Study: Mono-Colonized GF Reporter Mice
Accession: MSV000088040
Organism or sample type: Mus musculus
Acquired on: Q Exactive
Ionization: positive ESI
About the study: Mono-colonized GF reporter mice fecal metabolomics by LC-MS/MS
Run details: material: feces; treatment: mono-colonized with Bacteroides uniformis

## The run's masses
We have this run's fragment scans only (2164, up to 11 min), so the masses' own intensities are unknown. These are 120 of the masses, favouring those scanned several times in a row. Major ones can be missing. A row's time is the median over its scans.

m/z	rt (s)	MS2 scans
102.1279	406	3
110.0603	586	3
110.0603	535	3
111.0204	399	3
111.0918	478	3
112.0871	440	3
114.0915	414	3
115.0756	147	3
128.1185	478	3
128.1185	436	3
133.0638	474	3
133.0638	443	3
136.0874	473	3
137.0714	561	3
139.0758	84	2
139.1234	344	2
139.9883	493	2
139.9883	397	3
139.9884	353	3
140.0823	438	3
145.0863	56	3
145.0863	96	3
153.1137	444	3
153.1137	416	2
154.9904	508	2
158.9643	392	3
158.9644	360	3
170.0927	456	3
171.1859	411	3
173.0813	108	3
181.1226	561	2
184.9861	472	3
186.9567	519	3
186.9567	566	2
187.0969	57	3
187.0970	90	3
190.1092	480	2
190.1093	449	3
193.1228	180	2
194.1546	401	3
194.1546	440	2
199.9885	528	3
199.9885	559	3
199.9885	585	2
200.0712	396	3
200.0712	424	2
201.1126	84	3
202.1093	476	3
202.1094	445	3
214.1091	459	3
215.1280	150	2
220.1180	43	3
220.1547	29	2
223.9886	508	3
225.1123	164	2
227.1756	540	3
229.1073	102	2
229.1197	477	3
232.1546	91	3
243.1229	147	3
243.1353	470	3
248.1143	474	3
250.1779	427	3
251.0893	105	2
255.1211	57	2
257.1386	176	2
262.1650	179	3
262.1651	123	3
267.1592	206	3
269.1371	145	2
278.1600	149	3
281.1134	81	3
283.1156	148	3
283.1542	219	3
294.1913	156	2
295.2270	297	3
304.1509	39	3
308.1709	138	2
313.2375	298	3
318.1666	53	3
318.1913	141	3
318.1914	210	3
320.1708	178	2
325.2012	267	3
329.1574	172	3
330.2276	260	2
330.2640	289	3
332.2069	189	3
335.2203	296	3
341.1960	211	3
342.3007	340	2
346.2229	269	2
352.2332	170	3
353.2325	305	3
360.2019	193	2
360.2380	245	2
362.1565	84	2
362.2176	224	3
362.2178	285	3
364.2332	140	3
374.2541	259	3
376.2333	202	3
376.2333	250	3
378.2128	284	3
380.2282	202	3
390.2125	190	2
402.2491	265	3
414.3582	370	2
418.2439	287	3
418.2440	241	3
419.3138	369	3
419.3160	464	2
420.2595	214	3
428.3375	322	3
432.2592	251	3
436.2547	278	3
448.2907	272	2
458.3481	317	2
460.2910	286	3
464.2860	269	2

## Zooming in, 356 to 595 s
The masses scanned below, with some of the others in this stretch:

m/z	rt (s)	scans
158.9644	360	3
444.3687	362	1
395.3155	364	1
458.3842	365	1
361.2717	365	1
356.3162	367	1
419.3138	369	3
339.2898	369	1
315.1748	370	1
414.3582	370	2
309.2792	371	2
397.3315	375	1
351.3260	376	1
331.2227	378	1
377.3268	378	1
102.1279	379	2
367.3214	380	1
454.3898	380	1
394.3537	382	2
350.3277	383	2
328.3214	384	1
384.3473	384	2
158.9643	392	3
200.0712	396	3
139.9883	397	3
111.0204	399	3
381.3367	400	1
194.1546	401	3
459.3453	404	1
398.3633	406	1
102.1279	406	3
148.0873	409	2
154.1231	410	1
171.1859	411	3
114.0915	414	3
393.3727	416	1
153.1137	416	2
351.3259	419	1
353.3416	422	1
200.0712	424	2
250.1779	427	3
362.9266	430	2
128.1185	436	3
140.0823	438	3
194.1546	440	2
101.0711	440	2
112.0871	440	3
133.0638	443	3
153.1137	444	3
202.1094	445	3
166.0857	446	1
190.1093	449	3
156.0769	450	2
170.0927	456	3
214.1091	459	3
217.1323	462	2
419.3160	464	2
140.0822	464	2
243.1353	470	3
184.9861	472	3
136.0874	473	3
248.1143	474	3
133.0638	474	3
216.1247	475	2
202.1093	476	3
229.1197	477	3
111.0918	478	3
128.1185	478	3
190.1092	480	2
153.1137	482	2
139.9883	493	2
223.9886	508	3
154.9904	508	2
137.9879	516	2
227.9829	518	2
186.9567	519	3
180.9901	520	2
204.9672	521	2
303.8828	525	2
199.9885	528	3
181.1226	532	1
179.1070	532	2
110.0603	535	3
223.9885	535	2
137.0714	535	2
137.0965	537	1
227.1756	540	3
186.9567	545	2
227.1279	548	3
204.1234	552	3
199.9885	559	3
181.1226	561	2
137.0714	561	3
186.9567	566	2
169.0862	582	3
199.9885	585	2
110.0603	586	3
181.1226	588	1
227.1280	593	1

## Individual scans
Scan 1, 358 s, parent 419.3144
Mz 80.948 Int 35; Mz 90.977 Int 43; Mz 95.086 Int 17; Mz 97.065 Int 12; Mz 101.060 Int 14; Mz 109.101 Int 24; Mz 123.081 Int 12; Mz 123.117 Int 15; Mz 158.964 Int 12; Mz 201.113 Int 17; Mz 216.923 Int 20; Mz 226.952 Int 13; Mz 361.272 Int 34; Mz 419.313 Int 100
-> Ion C24H44NaO4+, likely [M+Na]+ of C24H44O4; structure open. Another ion of the same compound would help confirm this. (p = 0.77).
Peak assignments: 419.313 = C24H44NaO4+ (precursor) | 361.272 = C21H38NaO3+ | 201.113 = C10H17O4+ | 123.117 = C9H15+ | 109.101 = C8H13+ | 101.060 = C5H9O2+ | 97.065 = C6H9O+ | 95.086 = C7H11+

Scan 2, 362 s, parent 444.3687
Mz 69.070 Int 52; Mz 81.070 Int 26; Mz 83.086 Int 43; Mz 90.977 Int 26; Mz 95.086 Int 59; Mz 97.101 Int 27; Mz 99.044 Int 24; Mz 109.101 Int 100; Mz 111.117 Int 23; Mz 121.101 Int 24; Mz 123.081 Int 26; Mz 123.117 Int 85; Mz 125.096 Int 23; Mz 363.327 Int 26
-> Ion C25H50NO5+, likely [M+NH4]+ of C25H46O5; structure open. (p = 0.93).
Peak assignments: 363.327 = C24H43O2+ | 125.096 = C8H13O+ | 123.117 = C9H15+ | 111.117 = C8H15+ | 109.101 = C8H13+ | 99.044 = C5H7O2+ | 97.101 = C7H13+ | 95.086 = C7H11+ | 83.086 = C6H11+ | 81.070 = C6H9+ | 69.070 = C5H9+

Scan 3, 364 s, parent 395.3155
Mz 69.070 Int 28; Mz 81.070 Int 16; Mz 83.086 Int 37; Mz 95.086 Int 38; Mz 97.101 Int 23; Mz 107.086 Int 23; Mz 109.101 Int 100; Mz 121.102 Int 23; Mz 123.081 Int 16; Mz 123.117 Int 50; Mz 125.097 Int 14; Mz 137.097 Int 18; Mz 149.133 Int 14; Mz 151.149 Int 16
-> The ion is C24H43O4+. (p = 0.97).
Peak assignments: 151.149 = C11H19+ | 149.133 = C11H17+ | 125.097 = C8H13O+ | 123.117 = C9H15+ | 109.101 = C8H13+ | 107.086 = C8H11+ | 97.101 = C7H13+ | 95.086 = C7H11+ | 83.086 = C6H11+ | 81.070 = C6H9+ | 69.070 = C5H9+

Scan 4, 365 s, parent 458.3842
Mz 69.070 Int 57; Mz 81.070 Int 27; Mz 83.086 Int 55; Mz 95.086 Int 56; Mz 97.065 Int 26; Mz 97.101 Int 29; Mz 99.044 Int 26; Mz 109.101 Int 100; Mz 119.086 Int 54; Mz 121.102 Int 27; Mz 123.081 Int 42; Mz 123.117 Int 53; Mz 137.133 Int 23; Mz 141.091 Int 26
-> Best ion formula, uncertain: C26H52NO5+. (p = 0.82).
Peak assignments: 141.091 = C8H13O2+ | 137.133 = C10H17+ | 123.117 = C9H15+ | 119.086 = C9H11+ | 109.101 = C8H13+ | 99.044 = C5H7O2+ | 97.101 = C7H13+ | 97.065 = C6H9O+ | 95.086 = C7H11+ | 83.086 = C6H11+ | 81.070 = C6H9+ | 69.070 = C5H9+

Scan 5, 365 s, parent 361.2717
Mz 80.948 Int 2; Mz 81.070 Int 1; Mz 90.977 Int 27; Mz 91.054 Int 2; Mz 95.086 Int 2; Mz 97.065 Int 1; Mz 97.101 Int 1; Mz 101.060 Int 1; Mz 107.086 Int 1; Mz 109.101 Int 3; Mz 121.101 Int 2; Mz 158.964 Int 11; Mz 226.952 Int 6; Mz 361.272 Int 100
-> Small ions: 109.101 C8H13+, 107.086 C8H11+, 95.086 C7H11+, 91.054 C7H7+, 81.070 C6H9+.

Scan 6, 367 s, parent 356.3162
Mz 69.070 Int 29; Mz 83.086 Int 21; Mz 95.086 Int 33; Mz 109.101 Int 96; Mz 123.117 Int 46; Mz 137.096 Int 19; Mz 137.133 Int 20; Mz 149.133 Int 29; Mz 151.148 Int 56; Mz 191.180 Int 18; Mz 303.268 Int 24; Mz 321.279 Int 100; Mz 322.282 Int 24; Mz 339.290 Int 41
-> Ion C21H42NO3+, likely [M+NH4]+ of C21H38O3; structure open. (p = 0.98).
Peak assignments: 339.290 = C21H39O3+ | 321.279 = C21H37O2+ | 303.268 = C21H35O+ | 191.180 = C14H23+ | 151.148 = C11H19+ | 149.133 = C11H17+ | 137.133 = C10H17+ | 123.117 = C9H15+ | 109.101 = C8H13+ | 95.086 = C7H11+ | 83.086 = C6H11+ | 69.070 = C5H9+

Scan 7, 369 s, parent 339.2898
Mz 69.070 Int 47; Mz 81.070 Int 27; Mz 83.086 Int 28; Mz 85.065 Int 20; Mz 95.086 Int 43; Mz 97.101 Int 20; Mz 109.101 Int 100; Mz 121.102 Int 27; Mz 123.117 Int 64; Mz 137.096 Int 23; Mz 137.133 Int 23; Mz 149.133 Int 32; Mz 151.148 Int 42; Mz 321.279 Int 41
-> Elutes with scan 6, and the two masses fit one molecule, C21H38O3, as [M+NH4]+ there and [M+H]+ here. That would make the ion C21H39O3+.
Peak assignments: 151.148 = C11H19+ | 149.133 = C11H17+ | 137.133 = C10H17+ | 123.117 = C9H15+ | 109.101 = C8H13+ | 97.101 = C7H13+ | 95.086 = C7H11+ | 85.065 = C5H9O+ | 83.086 = C6H11+ | 81.070 = C6H9+ | 69.070 = C5H9+

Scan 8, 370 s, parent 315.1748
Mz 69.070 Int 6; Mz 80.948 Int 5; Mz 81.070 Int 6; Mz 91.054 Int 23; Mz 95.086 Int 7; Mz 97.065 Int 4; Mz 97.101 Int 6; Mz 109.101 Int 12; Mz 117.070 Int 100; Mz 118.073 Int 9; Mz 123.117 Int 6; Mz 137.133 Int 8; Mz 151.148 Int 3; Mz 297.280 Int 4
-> Best ion formula, uncertain: C23H23O+. This scan alone may not settle the call. (p = 0.76).
Peak assignments: 123.117 = C9H15+ | 117.070 = C9H9+ | 109.101 = C8H13+ | 97.101 = C7H13+ | 95.086 = C7H11+ | 91.054 = C7H7+ | 81.070 = C6H9+ | 69.070 = C5H9+

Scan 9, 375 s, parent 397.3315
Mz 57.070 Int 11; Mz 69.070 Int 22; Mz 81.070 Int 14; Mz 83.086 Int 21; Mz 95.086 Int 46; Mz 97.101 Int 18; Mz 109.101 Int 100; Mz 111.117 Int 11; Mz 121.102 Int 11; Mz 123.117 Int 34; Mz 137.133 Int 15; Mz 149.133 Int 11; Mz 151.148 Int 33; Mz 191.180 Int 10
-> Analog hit: FA 22:1 | [M+H]+ | delta +58.0055 | +C2H2O2. So [M+H]+ of C24H44O4. The scaffold is a hypothesis.
Peak assignments: 191.180 = C14H23+ | 151.148 = C11H19+ | 149.133 = C11H17+ | 137.133 = C10H17+ | 123.117 = C9H15+ | 111.117 = C8H15+ | 109.101 = C8H13+ | 97.101 = C7H13+ | 95.086 = C7H11+ | 83.086 = C6H11+ | 81.070 = C6H9+ | 69.070 = C5H9+ | 57.070 = C4H9+

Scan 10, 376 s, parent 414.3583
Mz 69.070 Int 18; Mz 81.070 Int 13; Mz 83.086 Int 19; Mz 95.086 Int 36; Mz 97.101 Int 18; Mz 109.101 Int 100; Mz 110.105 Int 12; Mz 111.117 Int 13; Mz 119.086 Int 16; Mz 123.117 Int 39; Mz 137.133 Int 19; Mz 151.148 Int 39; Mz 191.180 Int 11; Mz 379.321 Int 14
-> This mass peaks at the same time as that of scan 1, and together they fit one molecule, C24H44O4, as [M+Na]+ there and [M+NH4]+ here. So this ion is probably C24H48NO4+.
Peak assignments: 379.321 = C24H43O3+ | 191.180 = C14H23+ | 151.148 = C11H19+ | 137.133 = C10H17+ | 123.117 = C9H15+ | 119.086 = C9H11+ | 111.117 = C8H15+ | 109.101 = C8H13+ | 97.101 = C7H13+ | 95.086 = C7H11+ | 83.086 = C6H11+ | 81.070 = C6H9+ | 69.070 = C5H9+

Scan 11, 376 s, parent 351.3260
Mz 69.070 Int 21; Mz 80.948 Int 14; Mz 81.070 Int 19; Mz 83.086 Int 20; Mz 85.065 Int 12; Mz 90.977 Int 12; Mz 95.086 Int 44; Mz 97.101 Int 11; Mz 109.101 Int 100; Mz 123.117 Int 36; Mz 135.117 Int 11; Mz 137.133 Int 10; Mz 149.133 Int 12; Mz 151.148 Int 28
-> Ion C23H43O2+, likely [M+H]+ of C23H42O2; structure open. (p = 0.79).
Peak assignments: 151.148 = C11H19+ | 149.133 = C11H17+ | 137.133 = C10H17+ | 135.117 = C10H15+ | 123.117 = C9H15+ | 109.101 = C8H13+ | 97.101 = C7H13+ | 95.086 = C7H11+ | 85.065 = C5H9O+ | 83.086 = C6H11+ | 81.070 = C6H9+ | 69.070 = C5H9+

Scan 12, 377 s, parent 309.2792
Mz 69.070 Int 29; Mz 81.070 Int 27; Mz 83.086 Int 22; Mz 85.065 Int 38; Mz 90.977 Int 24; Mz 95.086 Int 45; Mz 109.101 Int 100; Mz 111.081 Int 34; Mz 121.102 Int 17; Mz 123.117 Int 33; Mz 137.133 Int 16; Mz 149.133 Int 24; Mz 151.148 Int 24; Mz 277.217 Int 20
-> The ion is C20H37O2+. (p = 1.00).
Peak assignments: 151.148 = C11H19+ | 149.133 = C11H17+ | 137.133 = C10H17+ | 123.117 = C9H15+ | 111.081 = C7H11O+ | 109.101 = C8H13+ | 95.086 = C7H11+ | 85.065 = C5H9O+ | 83.086 = C6H11+ | 81.070 = C6H9+ | 69.070 = C5H9+

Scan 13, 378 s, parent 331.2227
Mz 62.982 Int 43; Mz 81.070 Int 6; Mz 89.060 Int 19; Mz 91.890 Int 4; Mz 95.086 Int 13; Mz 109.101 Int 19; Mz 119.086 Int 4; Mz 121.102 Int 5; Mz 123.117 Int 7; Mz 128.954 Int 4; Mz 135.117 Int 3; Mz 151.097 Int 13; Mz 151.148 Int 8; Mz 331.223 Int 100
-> Small ions: 151.148 C11H19+, 135.117 C10H15+, 123.117 C9H15+, 119.086 C9H11+, 109.101 C8H13+, 95.086 C7H11+, 89.060 C4H9O2+, 81.070 C6H9+. Commonly read as 89.060 (polyethylene glycol unit), though other structures fit.

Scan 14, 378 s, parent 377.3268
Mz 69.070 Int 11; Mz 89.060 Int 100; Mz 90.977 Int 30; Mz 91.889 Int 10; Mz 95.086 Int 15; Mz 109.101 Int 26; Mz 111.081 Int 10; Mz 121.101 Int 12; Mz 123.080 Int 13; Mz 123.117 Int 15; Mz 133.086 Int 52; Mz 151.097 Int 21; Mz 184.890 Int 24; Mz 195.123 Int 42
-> [M+H]+ of C21H44O5; a weak lead is 2-[2-[2-(2-tridecoxyethoxy)ethoxy]ethoxy]ethanol, CCCCCCCCCCCCCOCCOCCOCCOCCO or something close to it. (p = 0.54). Class: Organooxygen compounds.
Peak assignments: 195.123 = C8H19O5+ | 151.097 = C6H15O4+ | 123.117 = C9H15+ | 111.081 = C7H11O+ | 109.101 = C8H13+ | 95.086 = C7H11+ | 69.070 = C5H9+

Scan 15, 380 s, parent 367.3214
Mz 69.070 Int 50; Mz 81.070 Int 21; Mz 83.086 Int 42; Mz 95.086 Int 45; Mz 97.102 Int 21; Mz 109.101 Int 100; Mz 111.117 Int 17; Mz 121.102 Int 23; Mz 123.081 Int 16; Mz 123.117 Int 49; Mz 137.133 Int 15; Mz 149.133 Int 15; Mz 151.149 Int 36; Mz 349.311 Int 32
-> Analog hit: FA 22:1 | [M+H]+ | delta +27.9949 | +CO. Ion C23H43O3+, neutral C23H42O3. The link is tentative.
Peak assignments: 349.311 = C23H41O2+ | 151.149 = C11H19+ | 149.133 = C11H17+ | 137.133 = C10H17+ | 123.117 = C9H15+ | 111.117 = C8H15+ | 109.101 = C8H13+ | 97.102 = C7H13+ | 95.086 = C7H11+ | 83.086 = C6H11+ | 81.070 = C6H9+ | 69.070 = C5H9+

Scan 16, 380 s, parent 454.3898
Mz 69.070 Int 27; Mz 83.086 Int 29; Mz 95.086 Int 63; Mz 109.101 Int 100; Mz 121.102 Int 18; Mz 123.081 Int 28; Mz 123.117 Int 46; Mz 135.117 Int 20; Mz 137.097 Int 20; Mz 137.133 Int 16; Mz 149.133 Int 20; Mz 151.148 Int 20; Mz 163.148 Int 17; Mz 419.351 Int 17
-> Ion C27H52NO4+, likely [M+NH4]+ of C27H48O4; structure open. (p = 0.97).
Peak assignments: 419.351 = C27H47O3+ | 163.148 = C12H19+ | 151.148 = C11H19+ | 149.133 = C11H17+ | 137.133 = C10H17+ | 135.117 = C10H15+ | 123.117 = C9H15+ | 109.101 = C8H13+ | 95.086 = C7H11+ | 83.086 = C6H11+ | 69.070 = C5H9+

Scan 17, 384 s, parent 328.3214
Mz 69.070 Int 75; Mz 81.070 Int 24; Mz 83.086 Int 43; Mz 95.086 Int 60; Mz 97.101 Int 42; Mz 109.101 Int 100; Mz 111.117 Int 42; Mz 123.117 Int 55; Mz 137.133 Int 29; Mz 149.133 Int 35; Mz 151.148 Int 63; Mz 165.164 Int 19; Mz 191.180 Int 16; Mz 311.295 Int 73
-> Ion C20H42NO2+, likely [M+NH4]+ of C20H38O2; structure open. (p = 0.96).
Peak assignments: 311.295 = C20H39O2+ | 165.164 = C12H21+ | 151.148 = C11H19+ | 149.133 = C11H17+ | 137.133 = C10H17+ | 123.117 = C9H15+ | 111.117 = C8H15+ | 109.101 = C8H13+ | 97.101 = C7H13+ | 95.086 = C7H11+ | 83.086 = C6H11+ | 81.070 = C6H9+ | 69.070 = C5H9+

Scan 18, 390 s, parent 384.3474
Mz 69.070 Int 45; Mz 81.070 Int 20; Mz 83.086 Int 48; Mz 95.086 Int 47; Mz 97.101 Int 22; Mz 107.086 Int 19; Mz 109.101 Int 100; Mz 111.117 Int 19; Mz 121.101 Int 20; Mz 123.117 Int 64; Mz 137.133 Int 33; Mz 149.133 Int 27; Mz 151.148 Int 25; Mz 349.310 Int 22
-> Comes out with scan 15, and together they fit one molecule, C23H42O3, as [M+H]+ there and [M+NH4]+ here. That would make the ion C23H46NO3+.
Peak assignments: 349.310 = C23H41O2+ | 151.148 = C11H19+ | 149.133 = C11H17+ | 137.133 = C10H17+ | 123.117 = C9H15+ | 111.117 = C8H15+ | 109.101 = C8H13+ | 107.086 = C8H11+ | 97.101 = C7H13+ | 95.086 = C7H11+ | 83.086 = C6H11+ | 81.070 = C6H9+ | 69.070 = C5H9+

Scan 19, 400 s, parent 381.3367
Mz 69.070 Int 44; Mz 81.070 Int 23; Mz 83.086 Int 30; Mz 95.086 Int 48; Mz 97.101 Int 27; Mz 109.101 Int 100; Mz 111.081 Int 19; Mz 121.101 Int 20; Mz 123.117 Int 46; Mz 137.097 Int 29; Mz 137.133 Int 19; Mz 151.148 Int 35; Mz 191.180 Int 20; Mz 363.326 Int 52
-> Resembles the [M+H]+ spectrum of FA 22:1 (m/z 339.3258); the precursor differs by +C2H2O. That gives C24H44O3 ([M+H]+). The link is tentative.
Peak assignments: 363.326 = C24H43O2+ | 191.180 = C14H23+ | 151.148 = C11H19+ | 137.133 = C10H17+ | 123.117 = C9H15+ | 111.081 = C7H11O+ | 109.101 = C8H13+ | 97.101 = C7H13+ | 95.086 = C7H11+ | 83.086 = C6H11+ | 81.070 = C6H9+ | 69.070 = C5H9+

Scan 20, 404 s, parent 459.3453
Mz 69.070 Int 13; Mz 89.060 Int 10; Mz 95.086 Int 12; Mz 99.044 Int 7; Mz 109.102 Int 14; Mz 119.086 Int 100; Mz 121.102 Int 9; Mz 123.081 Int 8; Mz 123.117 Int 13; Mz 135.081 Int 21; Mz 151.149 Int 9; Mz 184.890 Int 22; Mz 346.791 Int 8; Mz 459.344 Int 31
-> Best ion formula, uncertain: C29H47O4+. This scan alone may not settle the call. (p = 0.61).
Peak assignments: 459.344 = C29H47O4+ (precursor) | 151.149 = C11H19+ | 135.081 = C9H11O+ | 123.117 = C9H15+ | 119.086 = C9H11+ | 109.102 = C8H13+ | 99.044 = C5H7O2+ | 95.086 = C7H11+ | 69.070 = C5H9+

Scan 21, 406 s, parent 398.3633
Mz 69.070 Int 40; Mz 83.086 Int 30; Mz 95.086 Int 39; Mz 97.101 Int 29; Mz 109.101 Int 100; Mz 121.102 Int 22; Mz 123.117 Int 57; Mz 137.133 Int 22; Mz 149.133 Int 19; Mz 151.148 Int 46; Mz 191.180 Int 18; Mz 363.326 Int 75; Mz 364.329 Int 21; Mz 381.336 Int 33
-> Ion C24H48NO3+, likely [M+NH4]+ of C24H44O3; structure open. (p = 0.98).
Peak assignments: 381.336 = C24H45O3+ | 363.326 = C24H43O2+ | 191.180 = C14H23+ | 151.148 = C11H19+ | 149.133 = C11H17+ | 137.133 = C10H17+ | 123.117 = C9H15+ | 109.101 = C8H13+ | 97.101 = C7H13+ | 95.086 = C7H11+ | 83.086 = C6H11+ | 69.070 = C5H9+

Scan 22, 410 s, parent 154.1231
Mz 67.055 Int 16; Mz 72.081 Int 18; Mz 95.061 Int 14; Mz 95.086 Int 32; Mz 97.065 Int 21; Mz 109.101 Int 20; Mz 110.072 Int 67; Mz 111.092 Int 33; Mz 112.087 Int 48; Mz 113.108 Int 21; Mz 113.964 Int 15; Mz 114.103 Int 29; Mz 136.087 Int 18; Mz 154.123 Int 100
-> Best ion formula, uncertain: C9H16NO+.

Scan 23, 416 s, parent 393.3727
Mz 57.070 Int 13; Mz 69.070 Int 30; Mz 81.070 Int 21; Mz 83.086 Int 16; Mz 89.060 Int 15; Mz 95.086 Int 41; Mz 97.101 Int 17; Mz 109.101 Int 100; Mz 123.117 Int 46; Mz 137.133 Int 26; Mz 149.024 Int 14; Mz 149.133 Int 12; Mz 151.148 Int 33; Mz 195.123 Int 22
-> The ion is C26H49O2+. (p = 0.97).
Peak assignments: 151.148 = C11H19+ | 149.133 = C11H17+ | 137.133 = C10H17+ | 123.117 = C9H15+ | 109.101 = C8H13+ | 97.101 = C7H13+ | 95.086 = C7H11+ | 83.086 = C6H11+ | 81.070 = C6H9+ | 69.070 = C5H9+ | 57.070 = C4H9+

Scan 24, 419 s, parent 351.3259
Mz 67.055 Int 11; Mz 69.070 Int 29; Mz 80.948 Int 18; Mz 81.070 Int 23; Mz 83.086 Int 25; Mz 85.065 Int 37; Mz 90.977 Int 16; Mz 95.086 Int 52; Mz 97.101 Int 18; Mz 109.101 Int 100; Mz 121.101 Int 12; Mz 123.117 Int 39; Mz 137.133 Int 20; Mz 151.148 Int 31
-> Ion C23H43O2+, likely [M+H]+ of C23H42O2; structure open. (p = 0.79).
Peak assignments: 151.148 = C11H19+ | 137.133 = C10H17+ | 123.117 = C9H15+ | 109.101 = C8H13+ | 97.101 = C7H13+ | 95.086 = C7H11+ | 85.065 = C5H9O+ | 83.086 = C6H11+ | 81.070 = C6H9+ | 69.070 = C5H9+ | 67.055 = C5H7+

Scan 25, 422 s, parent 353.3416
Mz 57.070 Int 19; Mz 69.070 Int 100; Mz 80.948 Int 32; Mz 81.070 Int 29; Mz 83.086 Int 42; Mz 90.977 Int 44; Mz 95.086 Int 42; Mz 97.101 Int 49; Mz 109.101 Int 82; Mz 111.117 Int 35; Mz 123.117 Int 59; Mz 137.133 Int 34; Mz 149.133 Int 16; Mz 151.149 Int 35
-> The ion is C23H45O2+. (p = 1.00).
Peak assignments: 151.149 = C11H19+ | 149.133 = C11H17+ | 137.133 = C10H17+ | 123.117 = C9H15+ | 111.117 = C8H15+ | 109.101 = C8H13+ | 97.101 = C7H13+ | 95.086 = C7H11+ | 83.086 = C6H11+ | 81.070 = C6H9+ | 69.070 = C5H9+ | 57.070 = C4H9+

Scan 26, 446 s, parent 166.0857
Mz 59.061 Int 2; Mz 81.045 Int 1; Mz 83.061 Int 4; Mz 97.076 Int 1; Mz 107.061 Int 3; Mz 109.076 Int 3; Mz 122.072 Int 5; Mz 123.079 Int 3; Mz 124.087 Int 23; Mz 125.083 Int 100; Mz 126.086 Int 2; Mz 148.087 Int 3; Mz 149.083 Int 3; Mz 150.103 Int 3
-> Small ions: 125.083 C5H9N4+, 124.087 C6H10N3+.

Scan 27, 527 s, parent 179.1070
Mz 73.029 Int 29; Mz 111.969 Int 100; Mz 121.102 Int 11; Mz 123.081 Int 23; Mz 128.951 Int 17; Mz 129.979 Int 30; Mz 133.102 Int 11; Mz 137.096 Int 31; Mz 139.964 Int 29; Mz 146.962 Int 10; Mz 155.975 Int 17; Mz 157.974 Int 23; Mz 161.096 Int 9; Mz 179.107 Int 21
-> The ion is C11H15O2+. This scan alone may not settle the call. Much of the strong signal is not assigned to this ion.

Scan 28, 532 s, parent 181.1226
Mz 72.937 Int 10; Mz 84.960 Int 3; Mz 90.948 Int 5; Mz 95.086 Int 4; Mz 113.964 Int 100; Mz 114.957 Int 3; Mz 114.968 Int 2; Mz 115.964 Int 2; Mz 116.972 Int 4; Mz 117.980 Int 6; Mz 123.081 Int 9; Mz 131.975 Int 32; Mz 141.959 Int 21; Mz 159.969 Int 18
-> Best ion formula, uncertain: C11H17O2+. The call may need more than this one scan. Much of the strong signal is not assigned to this ion.

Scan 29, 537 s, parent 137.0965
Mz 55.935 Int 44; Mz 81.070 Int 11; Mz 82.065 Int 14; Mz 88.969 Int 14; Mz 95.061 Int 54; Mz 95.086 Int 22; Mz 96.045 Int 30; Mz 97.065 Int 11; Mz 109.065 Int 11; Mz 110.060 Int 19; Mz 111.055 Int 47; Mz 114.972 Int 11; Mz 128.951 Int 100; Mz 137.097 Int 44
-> Best ion formula, uncertain: C9H13O+. Another ion of the same compound would help confirm this. Much of the strong signal is not assigned to this ion.

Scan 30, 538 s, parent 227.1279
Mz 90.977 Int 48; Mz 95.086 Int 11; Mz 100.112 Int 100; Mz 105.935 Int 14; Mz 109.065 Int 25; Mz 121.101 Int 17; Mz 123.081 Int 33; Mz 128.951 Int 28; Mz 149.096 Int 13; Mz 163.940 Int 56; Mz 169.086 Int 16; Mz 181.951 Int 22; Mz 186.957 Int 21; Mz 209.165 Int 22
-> Best ion formula, uncertain: C12H19O4+. The call may need more than this one scan. Much of the strong signal is not assigned to this ion.

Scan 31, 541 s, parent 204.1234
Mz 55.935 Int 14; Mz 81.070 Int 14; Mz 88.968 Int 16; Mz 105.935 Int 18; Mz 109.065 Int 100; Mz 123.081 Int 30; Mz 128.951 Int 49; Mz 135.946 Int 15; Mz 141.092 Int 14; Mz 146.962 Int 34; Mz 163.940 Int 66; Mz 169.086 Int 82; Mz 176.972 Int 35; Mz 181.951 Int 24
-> Ion C9H18NO4+, likely [M+NH4]+ of C9H14O4; structure open. Much of the strong signal is not assigned to this ion.

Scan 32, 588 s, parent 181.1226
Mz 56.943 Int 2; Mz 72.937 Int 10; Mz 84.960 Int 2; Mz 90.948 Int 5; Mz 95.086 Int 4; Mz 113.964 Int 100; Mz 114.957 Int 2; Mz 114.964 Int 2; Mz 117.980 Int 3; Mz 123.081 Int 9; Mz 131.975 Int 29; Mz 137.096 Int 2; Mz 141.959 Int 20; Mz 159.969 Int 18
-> Best ion formula, uncertain: C11H17O2+. The call may need more than this one scan. Much of the strong signal is not assigned to this ion.

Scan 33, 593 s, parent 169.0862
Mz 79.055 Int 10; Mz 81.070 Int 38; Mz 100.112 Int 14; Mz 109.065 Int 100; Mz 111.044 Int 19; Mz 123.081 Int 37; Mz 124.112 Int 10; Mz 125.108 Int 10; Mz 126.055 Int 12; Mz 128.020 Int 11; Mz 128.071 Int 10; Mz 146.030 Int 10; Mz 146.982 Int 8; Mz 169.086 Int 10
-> Ion C9H13O3+, likely [M+H]+ of C9H12O3; structure open. (p = 0.81).
Peak assignments: 169.086 = C9H13O3+ (precursor) | 111.044 = C6H7O2+ | 109.065 = C7H9O+ | 81.070 = C6H9+ | 79.055 = C6H7+
Chance of each structure for C9H12O3 [M+H]+: 0.09 3-methyl-2-(3-oxobutyl)-2H-furan-5-one, CC(=O)CCC1OC(=O)C=C1C | 0.05 3,5-dimethyl-5-(2-oxopropyl)furan-2-one, CC(=O)CC1(C)C=C(C)C(=O)O1 | 0.04 CC(=O)CCC1=C(C)COC1=O (in silico) | 0.82 none of these

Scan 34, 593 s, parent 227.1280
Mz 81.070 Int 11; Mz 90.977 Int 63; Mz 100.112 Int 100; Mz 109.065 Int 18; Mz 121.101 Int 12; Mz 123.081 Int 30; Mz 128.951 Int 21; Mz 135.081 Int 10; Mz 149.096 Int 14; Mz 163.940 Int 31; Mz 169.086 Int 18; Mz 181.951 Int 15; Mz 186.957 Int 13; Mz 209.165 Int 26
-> Best ion formula, uncertain: C12H19O4+. The call may need more than this one scan. Much of the strong signal is not assigned to this ion.

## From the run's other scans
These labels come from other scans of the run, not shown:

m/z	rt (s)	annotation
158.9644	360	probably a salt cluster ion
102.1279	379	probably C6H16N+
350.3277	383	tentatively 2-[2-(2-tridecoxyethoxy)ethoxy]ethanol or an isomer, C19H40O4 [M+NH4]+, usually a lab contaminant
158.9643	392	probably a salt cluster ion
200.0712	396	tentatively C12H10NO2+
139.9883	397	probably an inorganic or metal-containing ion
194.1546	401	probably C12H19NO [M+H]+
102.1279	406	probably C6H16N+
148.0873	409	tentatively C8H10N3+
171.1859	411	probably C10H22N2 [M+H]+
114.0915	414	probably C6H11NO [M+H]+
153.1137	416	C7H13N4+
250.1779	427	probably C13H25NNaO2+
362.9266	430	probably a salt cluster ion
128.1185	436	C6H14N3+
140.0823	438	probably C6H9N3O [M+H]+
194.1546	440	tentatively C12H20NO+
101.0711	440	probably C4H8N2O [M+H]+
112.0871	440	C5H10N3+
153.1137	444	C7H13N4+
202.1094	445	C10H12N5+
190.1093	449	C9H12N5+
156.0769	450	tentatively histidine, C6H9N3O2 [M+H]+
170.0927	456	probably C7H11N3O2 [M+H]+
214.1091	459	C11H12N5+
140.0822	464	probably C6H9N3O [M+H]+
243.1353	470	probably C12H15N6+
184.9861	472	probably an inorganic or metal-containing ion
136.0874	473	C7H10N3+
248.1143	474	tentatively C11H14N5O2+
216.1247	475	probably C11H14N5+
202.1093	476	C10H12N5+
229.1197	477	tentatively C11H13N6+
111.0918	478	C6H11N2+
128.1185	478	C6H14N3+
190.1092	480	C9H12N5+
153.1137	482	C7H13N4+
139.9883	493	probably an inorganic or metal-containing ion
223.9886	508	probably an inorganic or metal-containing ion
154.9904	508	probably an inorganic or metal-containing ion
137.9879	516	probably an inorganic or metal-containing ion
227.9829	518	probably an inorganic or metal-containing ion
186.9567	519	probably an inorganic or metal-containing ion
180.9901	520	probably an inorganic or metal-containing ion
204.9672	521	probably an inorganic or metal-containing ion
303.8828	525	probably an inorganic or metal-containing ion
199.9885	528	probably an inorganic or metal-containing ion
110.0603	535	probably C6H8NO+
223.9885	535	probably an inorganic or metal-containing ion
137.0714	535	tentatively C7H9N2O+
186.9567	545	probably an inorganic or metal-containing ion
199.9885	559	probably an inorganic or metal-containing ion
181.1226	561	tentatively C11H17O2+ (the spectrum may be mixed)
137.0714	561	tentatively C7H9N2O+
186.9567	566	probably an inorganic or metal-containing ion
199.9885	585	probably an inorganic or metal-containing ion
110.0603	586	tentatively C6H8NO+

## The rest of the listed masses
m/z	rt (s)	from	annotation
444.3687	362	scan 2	probably C25H46O5 [M+NH4]+
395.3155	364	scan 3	C24H43O4+
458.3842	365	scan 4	tentatively C26H52NO5+
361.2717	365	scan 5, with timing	probably [M+Na]+ of the molecule that gives 356.3162 (C21H38O3)
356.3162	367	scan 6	probably C21H38O3 [M+NH4]+
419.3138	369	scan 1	probably C24H44O4 [M+Na]+
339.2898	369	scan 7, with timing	probably [M+H]+ of the molecule that gives 356.3162 (C21H38O3)
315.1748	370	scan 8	tentatively C23H23O+
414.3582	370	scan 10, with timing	probably [M+NH4]+ of the molecule that gives 397.3315 (C24H44O4)
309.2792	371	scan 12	C20H37O2+
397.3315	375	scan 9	probably C24H44O4 [M+H]+
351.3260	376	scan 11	probably C23H42O2 [M+H]+
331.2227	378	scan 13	unknown
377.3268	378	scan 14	tentatively 2-[2-[2-(2-tridecoxyethoxy)ethoxy]ethoxy]ethanol or an isomer, C21H44O5 [M+H]+, usually a lab contaminant
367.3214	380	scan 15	probably C23H42O3 [M+H]+
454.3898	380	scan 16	probably C27H48O4 [M+NH4]+
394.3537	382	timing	probably [M+NH4]+ of the molecule that gives 377.3268 (C21H44O5), usually a lab contaminant
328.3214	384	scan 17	probably C20H38O2 [M+NH4]+
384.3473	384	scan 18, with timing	probably [M+NH4]+ of the molecule that gives 367.3214 (C23H42O3)
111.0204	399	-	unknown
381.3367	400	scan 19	probably C24H44O3 [M+H]+
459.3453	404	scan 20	tentatively C29H47O4+
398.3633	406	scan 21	probably C24H44O3 [M+NH4]+
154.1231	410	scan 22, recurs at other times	tentatively C9H16NO+ (perhaps background, or a peak's tail)
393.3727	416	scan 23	C26H49O2+
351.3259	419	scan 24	probably C23H42O2 [M+H]+
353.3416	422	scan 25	C23H45O2+
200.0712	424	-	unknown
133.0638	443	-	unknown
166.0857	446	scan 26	unknown
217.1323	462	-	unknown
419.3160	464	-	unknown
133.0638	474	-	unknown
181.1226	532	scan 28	tentatively C11H17O2+ (the spectrum may be mixed)
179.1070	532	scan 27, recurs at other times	probably C11H15O2+ (the spectrum may be mixed) (perhaps background, or a peak's tail)
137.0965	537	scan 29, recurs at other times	tentatively C9H13O+ (the spectrum may be mixed) (perhaps background, or a peak's tail)
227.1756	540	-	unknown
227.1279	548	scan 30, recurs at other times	tentatively C12H19O4+ (the spectrum may be mixed) (perhaps background, or a peak's tail)
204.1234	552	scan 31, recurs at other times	probably C9H14O4 [M+NH4]+ (the spectrum may be mixed) (perhaps background, or a peak's tail)
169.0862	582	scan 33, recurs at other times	probably C9H12O3 [M+H]+ (perhaps background, or a peak's tail)
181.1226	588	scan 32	tentatively C11H17O2+ (the spectrum may be mixed)
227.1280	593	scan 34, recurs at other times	tentatively C12H19O4+ (the spectrum may be mixed) (perhaps background, or a peak's tail)

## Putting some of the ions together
- At 367 s, 3 masses probably come from one molecule, C21H38O3: 356.3162 [M+NH4]+, 339.2898 [M+H]+ and 361.2717 [M+Na]+.
- At 375 s, 2 masses probably come from one molecule, C24H44O4: 397.3315 [M+H]+ and 414.3582 [M+NH4]+.
- At 378 s, 2 masses probably come from one molecule, tentatively 2-[2-[2-(2-tridecoxyethoxy)ethoxy]ethoxy]ethanol or an isomer (C21H44O5), usually a lab contaminant: 377.3268 [M+H]+ and 394.3537 [M+NH4]+.
- At 380 s, 2 masses probably come from one molecule, C23H42O3: 367.3214 [M+H]+ and 384.3473 [M+NH4]+.